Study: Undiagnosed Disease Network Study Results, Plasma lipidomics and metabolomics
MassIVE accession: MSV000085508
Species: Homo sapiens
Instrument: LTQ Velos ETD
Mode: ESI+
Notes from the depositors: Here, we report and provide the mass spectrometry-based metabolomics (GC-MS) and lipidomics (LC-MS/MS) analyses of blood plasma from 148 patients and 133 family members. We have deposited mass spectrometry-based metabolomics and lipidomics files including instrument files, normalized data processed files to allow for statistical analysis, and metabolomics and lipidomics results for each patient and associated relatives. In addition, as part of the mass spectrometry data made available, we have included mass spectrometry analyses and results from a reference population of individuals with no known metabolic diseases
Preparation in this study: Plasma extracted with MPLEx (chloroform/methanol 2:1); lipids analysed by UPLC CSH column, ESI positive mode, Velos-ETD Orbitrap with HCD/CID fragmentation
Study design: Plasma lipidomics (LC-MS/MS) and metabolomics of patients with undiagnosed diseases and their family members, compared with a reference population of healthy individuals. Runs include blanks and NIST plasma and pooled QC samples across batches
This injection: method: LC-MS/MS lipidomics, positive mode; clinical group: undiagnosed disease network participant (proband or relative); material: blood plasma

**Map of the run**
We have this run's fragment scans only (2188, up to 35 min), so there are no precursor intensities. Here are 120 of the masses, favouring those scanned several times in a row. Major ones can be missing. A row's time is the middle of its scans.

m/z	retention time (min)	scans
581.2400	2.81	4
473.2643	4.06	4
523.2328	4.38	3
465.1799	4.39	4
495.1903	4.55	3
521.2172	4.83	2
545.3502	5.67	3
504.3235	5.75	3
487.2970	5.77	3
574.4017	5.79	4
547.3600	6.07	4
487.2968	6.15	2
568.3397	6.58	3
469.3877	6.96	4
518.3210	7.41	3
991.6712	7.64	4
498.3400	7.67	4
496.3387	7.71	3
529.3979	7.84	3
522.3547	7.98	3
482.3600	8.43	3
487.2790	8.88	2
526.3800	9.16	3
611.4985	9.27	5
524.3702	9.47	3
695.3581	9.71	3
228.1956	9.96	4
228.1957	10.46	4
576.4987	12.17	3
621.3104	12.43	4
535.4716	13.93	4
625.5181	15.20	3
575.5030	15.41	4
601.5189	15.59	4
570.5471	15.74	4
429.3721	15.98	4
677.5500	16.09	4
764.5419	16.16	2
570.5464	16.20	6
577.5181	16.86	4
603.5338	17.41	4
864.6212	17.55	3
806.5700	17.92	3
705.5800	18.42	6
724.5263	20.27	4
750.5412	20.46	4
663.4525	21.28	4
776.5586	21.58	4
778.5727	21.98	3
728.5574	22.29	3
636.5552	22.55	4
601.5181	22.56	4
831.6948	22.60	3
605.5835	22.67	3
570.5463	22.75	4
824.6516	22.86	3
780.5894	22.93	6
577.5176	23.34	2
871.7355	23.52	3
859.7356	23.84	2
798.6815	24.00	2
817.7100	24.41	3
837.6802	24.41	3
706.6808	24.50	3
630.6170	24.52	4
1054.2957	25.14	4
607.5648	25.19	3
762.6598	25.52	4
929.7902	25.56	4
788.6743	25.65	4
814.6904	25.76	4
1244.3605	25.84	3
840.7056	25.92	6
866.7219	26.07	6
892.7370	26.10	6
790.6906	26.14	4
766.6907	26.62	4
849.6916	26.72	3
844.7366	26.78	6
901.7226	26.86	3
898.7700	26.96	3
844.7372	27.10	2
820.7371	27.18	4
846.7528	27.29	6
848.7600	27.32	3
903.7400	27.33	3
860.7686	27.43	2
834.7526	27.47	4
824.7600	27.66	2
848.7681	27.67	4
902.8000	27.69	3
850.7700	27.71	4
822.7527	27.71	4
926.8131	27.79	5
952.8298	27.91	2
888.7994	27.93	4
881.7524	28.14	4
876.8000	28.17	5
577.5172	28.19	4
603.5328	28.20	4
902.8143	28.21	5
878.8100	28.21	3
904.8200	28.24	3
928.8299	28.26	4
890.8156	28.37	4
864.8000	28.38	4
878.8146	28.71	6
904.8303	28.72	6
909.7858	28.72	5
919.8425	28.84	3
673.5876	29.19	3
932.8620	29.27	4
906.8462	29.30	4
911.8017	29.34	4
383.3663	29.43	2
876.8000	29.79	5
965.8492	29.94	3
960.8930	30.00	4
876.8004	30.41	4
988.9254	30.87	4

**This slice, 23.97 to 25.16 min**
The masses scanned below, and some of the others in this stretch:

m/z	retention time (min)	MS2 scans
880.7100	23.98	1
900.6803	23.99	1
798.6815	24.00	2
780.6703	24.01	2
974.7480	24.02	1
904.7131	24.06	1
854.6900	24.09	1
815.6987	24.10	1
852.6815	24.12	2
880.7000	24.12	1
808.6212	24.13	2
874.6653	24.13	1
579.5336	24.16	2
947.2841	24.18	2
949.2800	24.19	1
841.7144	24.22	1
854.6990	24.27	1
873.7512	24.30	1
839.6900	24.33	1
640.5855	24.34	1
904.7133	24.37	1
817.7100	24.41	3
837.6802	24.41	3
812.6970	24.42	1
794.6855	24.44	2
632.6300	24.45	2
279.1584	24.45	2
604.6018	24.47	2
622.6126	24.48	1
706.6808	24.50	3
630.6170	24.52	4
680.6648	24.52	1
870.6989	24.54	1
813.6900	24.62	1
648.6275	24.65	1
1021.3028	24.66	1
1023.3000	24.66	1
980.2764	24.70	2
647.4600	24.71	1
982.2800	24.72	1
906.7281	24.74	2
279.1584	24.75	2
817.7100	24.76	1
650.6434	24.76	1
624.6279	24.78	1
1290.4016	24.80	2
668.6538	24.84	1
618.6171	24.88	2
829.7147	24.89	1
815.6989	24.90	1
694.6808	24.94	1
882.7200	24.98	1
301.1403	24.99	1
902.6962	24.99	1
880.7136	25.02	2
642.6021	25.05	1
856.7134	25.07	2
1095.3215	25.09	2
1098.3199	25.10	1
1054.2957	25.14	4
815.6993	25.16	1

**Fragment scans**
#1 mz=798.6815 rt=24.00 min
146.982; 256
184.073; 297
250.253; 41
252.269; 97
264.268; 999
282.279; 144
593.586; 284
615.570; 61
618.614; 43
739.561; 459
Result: [M+H]+ of HexCer 18:1;O2/23:0, C47H91NO8 (rule-based lipid annotation). Double-bond positions are not determined.
Fragment ions: m/z 250.253 C17H32N+; m/z 252.269 C17H34N+; m/z 264.268 C18H34N+; m/z 282.279 C18H36NO+; m/z 593.586 C39H77O3+

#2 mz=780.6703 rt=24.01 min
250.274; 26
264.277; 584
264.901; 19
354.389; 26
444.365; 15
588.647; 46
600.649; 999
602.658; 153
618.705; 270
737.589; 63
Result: Ion formula C47H90NO7+; adduct and structure open. A better scan would help confirm this.

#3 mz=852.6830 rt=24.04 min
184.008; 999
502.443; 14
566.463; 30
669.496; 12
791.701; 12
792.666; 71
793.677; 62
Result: Ion formula probably C50H95NO7P+. A better scan would help confirm this.

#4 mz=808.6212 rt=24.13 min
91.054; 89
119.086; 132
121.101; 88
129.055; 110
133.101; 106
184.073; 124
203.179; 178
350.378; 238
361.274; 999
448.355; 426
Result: Ion formula C47H87NO7P+; adduct and structure open.
Fragment ions: m/z 91.054 C7H7+; m/z 119.086 C9H11+; m/z 121.101 C9H13+; m/z 129.055 C6H9O3+; m/z 133.101 C10H13+; m/z 184.073 C5H15NO4P+; m/z 203.179 C15H23+; m/z 350.378 C24H48N+; m/z 361.274 C23H37O3+; m/z 448.355 C24H51NO4P+

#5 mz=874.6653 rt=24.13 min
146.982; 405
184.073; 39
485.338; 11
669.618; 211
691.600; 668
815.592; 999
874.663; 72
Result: A weak lead: PC O-42:4, C50H94NO7P, [M+Na]+. This ion alone may not settle the call.
Fragment ions: m/z 146.982 C2H5NaO4P+; m/z 815.592 C47H85NaO7P+ (C3H9N lost); m/z 874.663 C50H94NNaO7P+ precursor

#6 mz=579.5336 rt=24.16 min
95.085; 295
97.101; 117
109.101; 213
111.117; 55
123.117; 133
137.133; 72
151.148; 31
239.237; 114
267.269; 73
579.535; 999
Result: Ion formula C37H71O4+; adduct and structure open. Class: Glycerolipids.
Fragment ions: m/z 95.085 C7H11+; m/z 97.101 C7H13+; m/z 109.101 C8H13+; m/z 111.117 C8H15+; m/z 123.117 C9H15+; m/z 137.133 C10H17+; m/z 151.148 C11H19+; m/z 239.237 C16H31O+; m/z 267.269 C18H35O+; m/z 579.535 C37H71O4+ precursor

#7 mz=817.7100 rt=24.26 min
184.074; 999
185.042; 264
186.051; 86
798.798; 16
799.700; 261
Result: Lipid: SM 42:0;O2 (C47H97N2O6P, [M+H]+). Only the total of carbons and double bonds is known.
Fragment ions: m/z 184.074 C5H15NO4P+

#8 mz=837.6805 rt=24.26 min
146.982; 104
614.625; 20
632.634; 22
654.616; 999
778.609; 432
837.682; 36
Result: Probably SM 42:1;O2, C47H95N2O6P, as [M+Na]+.
Fragment ions: m/z 146.982 C2H5NaO4P+; m/z 778.609 C44H86NNaO6P+ (C3H9N lost); m/z 837.682 C47H95N2NaO6P+ precursor

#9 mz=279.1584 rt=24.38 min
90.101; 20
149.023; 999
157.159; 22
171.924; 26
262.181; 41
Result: Ion C16H23O4+, likely [M+H]+ of C16H22O4; structure open.
Possible structures for C16H22O4 [M+H]+ (probability): Diisobutyl phthalate, CC(C)COC(=O)c1ccccc1C(=O)OCC(C)C: 0.27; Dibutyl phthalate, CCCCOC(=O)c1ccccc1C(=O)OCCCC: 0.08; Octyl hydrogen phthalate, CCCCCCCCOC(=O)c1ccccc1C(=O)O: 0.06; something else: 0.59
Fragment ions: m/z 149.023 C8H5O3+

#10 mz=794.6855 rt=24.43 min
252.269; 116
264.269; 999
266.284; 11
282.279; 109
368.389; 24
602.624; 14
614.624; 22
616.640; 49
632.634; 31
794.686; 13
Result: Ion C48H92NO7+, likely [M+H-H2O]+ of C48H93NO8; structure open.
Fragment ions: m/z 252.269 C17H34N+; m/z 264.269 C18H34N+; m/z 282.279 C18H36NO+; m/z 616.640 C42H82NO+; m/z 794.686 C48H92NO7+ precursor

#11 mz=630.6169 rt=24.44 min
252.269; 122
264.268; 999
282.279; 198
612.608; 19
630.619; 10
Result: A weak lead: Cer 42:2;O2, C42H81NO3, [M+H-H2O]+.
Fragment ions: m/z 252.269 C17H34N+; m/z 264.268 C18H34N+; m/z 282.279 C18H36NO+; m/z 630.619 C42H80NO2+ precursor

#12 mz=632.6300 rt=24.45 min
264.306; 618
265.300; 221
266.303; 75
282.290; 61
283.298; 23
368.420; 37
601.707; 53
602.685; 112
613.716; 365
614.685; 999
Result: Reads as inorganic or metal-containing ion.

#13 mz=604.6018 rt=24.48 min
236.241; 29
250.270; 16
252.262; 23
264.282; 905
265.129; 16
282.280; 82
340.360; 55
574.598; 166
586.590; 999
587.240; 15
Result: Probably Cer 40:1;O2, C40H79NO3, as [M+H-H2O]+. A better scan would help confirm this.
Fragment ions: m/z 586.590 C40H76NO+ (H2O lost)

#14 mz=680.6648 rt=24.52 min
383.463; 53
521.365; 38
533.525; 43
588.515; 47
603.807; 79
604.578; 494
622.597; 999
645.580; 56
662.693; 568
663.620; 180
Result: Reads as inorganic or metal-containing ion.

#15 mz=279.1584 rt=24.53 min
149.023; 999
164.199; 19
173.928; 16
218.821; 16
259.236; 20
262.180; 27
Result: Ion C16H23O4+, likely [M+H]+ of C16H22O4; structure open.
Possible structures for C16H22O4 [M+H]+ (probability): Dibutyl phthalate, CCCCOC(=O)c1ccccc1C(=O)OCCCC: 0.29; Diisobutyl phthalate, CC(C)COC(=O)c1ccccc1C(=O)OCC(C)C: 0.08; Octyl hydrogen phthalate, CCCCCCCCOC(=O)c1ccccc1C(=O)O: 0.07; something else: 0.56
Fragment ions: m/z 149.023 C8H5O3+

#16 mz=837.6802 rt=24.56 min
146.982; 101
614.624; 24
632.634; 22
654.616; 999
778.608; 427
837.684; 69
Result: Probably SM 42:1;O2, C47H95N2O6P, as [M+Na]+.
Fragment ions: m/z 146.982 C2H5NaO4P+; m/z 778.608 C44H86NNaO6P+ (C3H9N lost); m/z 837.684 C47H95N2NaO6P+ precursor

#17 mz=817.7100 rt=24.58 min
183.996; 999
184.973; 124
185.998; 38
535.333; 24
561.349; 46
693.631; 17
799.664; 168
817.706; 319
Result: Ion formula C47H98N2O6P+; adduct and structure open. A better scan would help confirm this.

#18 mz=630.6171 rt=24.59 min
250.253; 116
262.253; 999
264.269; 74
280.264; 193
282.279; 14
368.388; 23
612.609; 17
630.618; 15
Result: Ion formula C42H80NO2+; adduct and structure open. Class: Fatty Acyls.
Fragment ions: m/z 250.253 C17H32N+; m/z 262.253 C18H32N+; m/z 264.269 C18H34N+; m/z 280.264 C18H34NO+; m/z 630.618 C42H80NO2+ precursor

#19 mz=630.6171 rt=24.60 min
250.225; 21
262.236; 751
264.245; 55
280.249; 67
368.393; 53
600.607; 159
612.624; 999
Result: Ion formula probably C42H80NO2+. A better scan would help confirm this. Some main peaks are unassigned, so the spectrum may be mixed.

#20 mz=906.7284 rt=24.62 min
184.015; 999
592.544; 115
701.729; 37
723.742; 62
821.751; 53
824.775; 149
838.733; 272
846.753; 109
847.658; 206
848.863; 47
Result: Probably PC O-46:5, C54H100NO7P, as [M+H]+. A better scan would help confirm this.
Fragment ions: m/z 847.658 C51H92O7P+ (C3H9N lost)

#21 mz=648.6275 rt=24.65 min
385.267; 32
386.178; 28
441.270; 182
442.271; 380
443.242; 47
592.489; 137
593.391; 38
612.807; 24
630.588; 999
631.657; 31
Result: Ion formula probably C42H82NO3+. A better scan would help confirm this.

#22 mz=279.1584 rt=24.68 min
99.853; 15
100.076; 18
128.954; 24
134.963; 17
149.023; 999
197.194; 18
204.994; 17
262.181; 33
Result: Ion C16H23O4+, likely [M+H]+ of C16H22O4; structure open.
Fragment ions: m/z 149.023 C8H5O3+

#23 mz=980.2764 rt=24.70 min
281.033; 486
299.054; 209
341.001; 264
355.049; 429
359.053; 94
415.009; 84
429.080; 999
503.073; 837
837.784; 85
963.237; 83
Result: Reads as siloxane background ion. A better scan would help confirm this.

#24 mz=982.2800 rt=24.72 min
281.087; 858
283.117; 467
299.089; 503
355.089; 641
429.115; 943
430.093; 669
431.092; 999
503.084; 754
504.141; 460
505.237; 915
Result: Ion formula probably C43H52NO25+.
Fragment ions: m/z 281.087 C10H17O9+; m/z 283.117 C14H19O6+; m/z 355.089 C15H17NO9+•; m/z 430.093 C24H16NO7+; m/z 431.092 C28H15O5+; m/z 504.141 C13H30NO19+; m/z 505.237 C34H33O4+

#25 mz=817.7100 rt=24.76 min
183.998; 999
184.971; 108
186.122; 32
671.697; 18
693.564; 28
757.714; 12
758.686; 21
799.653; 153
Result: Ion formula probably C47H98N2O6P+. A better scan would help confirm this. Some main peaks are unassigned, so the spectrum may be mixed.

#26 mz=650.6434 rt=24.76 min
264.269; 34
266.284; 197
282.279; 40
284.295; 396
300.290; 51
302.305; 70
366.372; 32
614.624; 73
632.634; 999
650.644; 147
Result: A weak lead: Cer 42:1;O2, C42H83NO3, [M+H]+.
Fragment ions: m/z 266.284 C18H36N+; m/z 284.295 C18H38NO+; m/z 300.290 C18H38NO2+; m/z 302.305 C18H40NO2+; m/z 614.624 C42H80NO+ (2 H2O lost); m/z 632.634 C42H82NO2+ (H2O lost); m/z 650.644 C42H84NO3+ precursor

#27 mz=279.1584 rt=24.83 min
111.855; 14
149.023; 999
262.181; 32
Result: Ion C16H23O4+, likely [M+H]+ of C16H22O4; structure open.
Possible structures for C16H22O4 [M+H]+ (probability): Dibutyl phthalate, CCCCOC(=O)c1ccccc1C(=O)OCCCC: 0.27; Diisobutyl phthalate, CC(C)COC(=O)c1ccccc1C(=O)OCC(C)C: 0.07; Octyl hydrogen phthalate, CCCCCCCCOC(=O)c1ccccc1C(=O)O: 0.07; something else: 0.59
Fragment ions: m/z 149.023 C8H5O3+

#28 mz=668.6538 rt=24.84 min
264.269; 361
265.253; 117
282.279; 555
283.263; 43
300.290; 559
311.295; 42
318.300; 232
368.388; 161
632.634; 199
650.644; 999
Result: Probably Cer 42:0;O3, C42H85NO4, as [M+H]+.
Fragment ions: m/z 264.269 C18H34N+; m/z 265.253 C18H33O+; m/z 282.279 C18H36NO+; m/z 283.263 C18H35O2+; m/z 300.290 C18H38NO2+; m/z 311.295 C20H39O2+; m/z 318.300 C18H40NO3+; m/z 368.388 C24H50NO+; m/z 632.634 C42H82NO2+ (2 H2O lost); m/z 650.644 C42H84NO3+ (H2O lost)

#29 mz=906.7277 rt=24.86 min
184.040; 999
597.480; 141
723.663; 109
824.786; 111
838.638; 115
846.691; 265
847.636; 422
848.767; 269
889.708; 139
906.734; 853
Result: Ion formula probably C54H101NO7P+. A better scan would help confirm this.

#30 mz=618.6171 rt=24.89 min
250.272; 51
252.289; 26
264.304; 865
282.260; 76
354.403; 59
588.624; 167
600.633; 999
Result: Reads as inorganic or metal-containing ion.

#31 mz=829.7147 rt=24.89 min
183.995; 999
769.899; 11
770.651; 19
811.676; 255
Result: Ion formula probably C48H98N2O6P+.

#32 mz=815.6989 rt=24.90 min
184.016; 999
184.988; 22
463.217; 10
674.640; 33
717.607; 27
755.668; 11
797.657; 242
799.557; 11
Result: A weak lead: SM 42:1;O2, C47H95N2O6P, [M+H]+. A better scan would help confirm this.
Fragment ions: m/z 184.016 C7H7NO3P+

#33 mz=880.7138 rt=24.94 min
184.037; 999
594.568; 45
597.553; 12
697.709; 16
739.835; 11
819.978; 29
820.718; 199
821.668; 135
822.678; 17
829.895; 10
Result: A weak lead: PC O-44:4, C52H98NO7P, [M+H]+. A better scan would help confirm this.
Fragment ions: m/z 184.037 C4H11NO5P+; m/z 821.668 C49H92NO6P+•

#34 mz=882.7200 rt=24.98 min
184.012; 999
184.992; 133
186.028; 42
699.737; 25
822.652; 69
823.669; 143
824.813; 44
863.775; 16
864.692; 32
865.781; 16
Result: Ion formula probably C52H99NO7P+. The selected precursor is its M+2 isotope peak.

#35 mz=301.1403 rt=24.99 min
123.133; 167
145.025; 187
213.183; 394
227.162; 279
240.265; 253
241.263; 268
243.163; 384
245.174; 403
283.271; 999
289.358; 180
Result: Ion formula C16H22NaO4+; adduct and structure open. This ion alone may not settle the call.

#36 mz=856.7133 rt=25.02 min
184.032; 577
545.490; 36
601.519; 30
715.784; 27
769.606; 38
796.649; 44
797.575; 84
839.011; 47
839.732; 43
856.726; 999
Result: Probably PC O-42:2, C50H98NO7P, as [M+H]+. A better scan would help confirm this.

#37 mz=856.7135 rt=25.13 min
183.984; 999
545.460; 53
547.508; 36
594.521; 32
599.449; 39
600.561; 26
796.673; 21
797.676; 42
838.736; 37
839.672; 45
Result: Ion formula probably C50H99NO7P+. A better scan would help confirm this. Some main peaks are unassigned, so the spectrum may be mixed.

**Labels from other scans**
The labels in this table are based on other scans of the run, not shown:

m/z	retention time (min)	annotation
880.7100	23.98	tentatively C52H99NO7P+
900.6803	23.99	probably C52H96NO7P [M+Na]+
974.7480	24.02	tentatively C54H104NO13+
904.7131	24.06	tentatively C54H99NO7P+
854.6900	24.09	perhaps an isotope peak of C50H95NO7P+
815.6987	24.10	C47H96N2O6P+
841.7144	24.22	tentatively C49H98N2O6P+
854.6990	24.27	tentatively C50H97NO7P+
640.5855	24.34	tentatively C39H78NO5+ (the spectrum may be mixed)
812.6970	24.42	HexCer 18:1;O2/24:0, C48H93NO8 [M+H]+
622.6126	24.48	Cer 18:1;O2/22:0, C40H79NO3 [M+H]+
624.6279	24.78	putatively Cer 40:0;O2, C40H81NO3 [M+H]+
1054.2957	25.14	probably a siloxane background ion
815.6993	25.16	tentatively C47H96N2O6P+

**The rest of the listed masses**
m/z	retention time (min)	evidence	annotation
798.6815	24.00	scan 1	HexCer 18:1;O2/23:0, C47H91NO8 [M+H]+
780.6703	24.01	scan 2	probably C47H90NO7+
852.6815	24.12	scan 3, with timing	probably [M+H]+ of the molecule that gives 874.6653 (tentatively PC O-42:4)
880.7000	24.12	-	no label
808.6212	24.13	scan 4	C47H87NO7P+
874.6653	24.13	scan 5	tentatively PC O-42:4, C50H94NO7P [M+Na]+
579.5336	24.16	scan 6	C37H71O4+
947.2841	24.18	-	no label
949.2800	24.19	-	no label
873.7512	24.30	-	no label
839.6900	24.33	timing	probably [M+Na]+ of the molecule that gives 817.7100 (SM 42:0;O2)
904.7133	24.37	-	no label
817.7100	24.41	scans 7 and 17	SM 42:0;O2, C47H97N2O6P [M+H]+
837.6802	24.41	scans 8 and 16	likely SM 42:1;O2, C47H95N2O6P [M+Na]+
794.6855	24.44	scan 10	probably C48H93NO8 [M+H-H2O]+
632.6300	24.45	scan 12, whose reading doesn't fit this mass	no label
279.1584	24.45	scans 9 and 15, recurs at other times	probably C16H22O4 [M+H]+ (perhaps background, or a peak's tail)
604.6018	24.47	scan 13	likely Cer 40:1;O2, C40H79NO3 [M+H-H2O]+
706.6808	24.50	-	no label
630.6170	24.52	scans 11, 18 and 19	tentatively Cer 42:2;O2, C42H81NO3 [M+H-H2O]+
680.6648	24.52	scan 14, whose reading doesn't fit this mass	no label
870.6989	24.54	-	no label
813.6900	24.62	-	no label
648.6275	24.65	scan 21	tentatively C42H82NO3+
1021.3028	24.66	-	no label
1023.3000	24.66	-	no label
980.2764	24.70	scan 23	probably a siloxane background ion
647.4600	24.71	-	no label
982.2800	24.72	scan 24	tentatively C43H52NO25+
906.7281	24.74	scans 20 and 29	likely PC O-46:5, C54H100NO7P [M+H]+
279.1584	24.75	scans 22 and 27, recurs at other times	probably C16H22O4 [M+H]+ (perhaps background, or a peak's tail)
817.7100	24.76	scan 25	tentatively C47H98N2O6P+ (the spectrum may be mixed)
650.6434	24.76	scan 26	tentatively Cer 42:1;O2, C42H83NO3 [M+H]+
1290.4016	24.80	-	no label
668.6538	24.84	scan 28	likely Cer 42:0;O3, C42H85NO4 [M+H]+
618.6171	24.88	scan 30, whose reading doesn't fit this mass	no label
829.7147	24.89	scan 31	tentatively C48H98N2O6P+
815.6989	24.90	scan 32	tentatively SM 42:1;O2, C47H95N2O6P [M+H]+
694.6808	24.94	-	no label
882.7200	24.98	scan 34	perhaps an isotope peak of C52H99NO7P+
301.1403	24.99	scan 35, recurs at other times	probably C16H22NaO4+ (perhaps background, or a peak's tail)
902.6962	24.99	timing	probably [M+Na]+ of the molecule that gives 880.7136 (tentatively PC O-44:4)
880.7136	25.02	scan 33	tentatively PC O-44:4, C52H98NO7P [M+H]+
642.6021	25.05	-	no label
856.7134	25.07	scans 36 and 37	likely PC O-42:2, C50H98NO7P [M+H]+
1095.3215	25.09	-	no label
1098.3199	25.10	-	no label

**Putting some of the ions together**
- At 24.13 min, 2 masses probably come from one molecule, tentatively PC O-42:4 (C50H94NO7P): 874.6653 [M+Na]+ and 852.6815 [M+H]+.
- At 24.41 min, 2 masses probably come from one molecule, SM 42:0;O2 (C47H97N2O6P): 817.7100 [M+H]+ and 839.6900 [M+Na]+.
- At 25.02 min, 2 masses probably come from one molecule, tentatively PC O-44:4 (C52H98NO7P): 880.7136 [M+H]+ and 902.6962 [M+Na]+.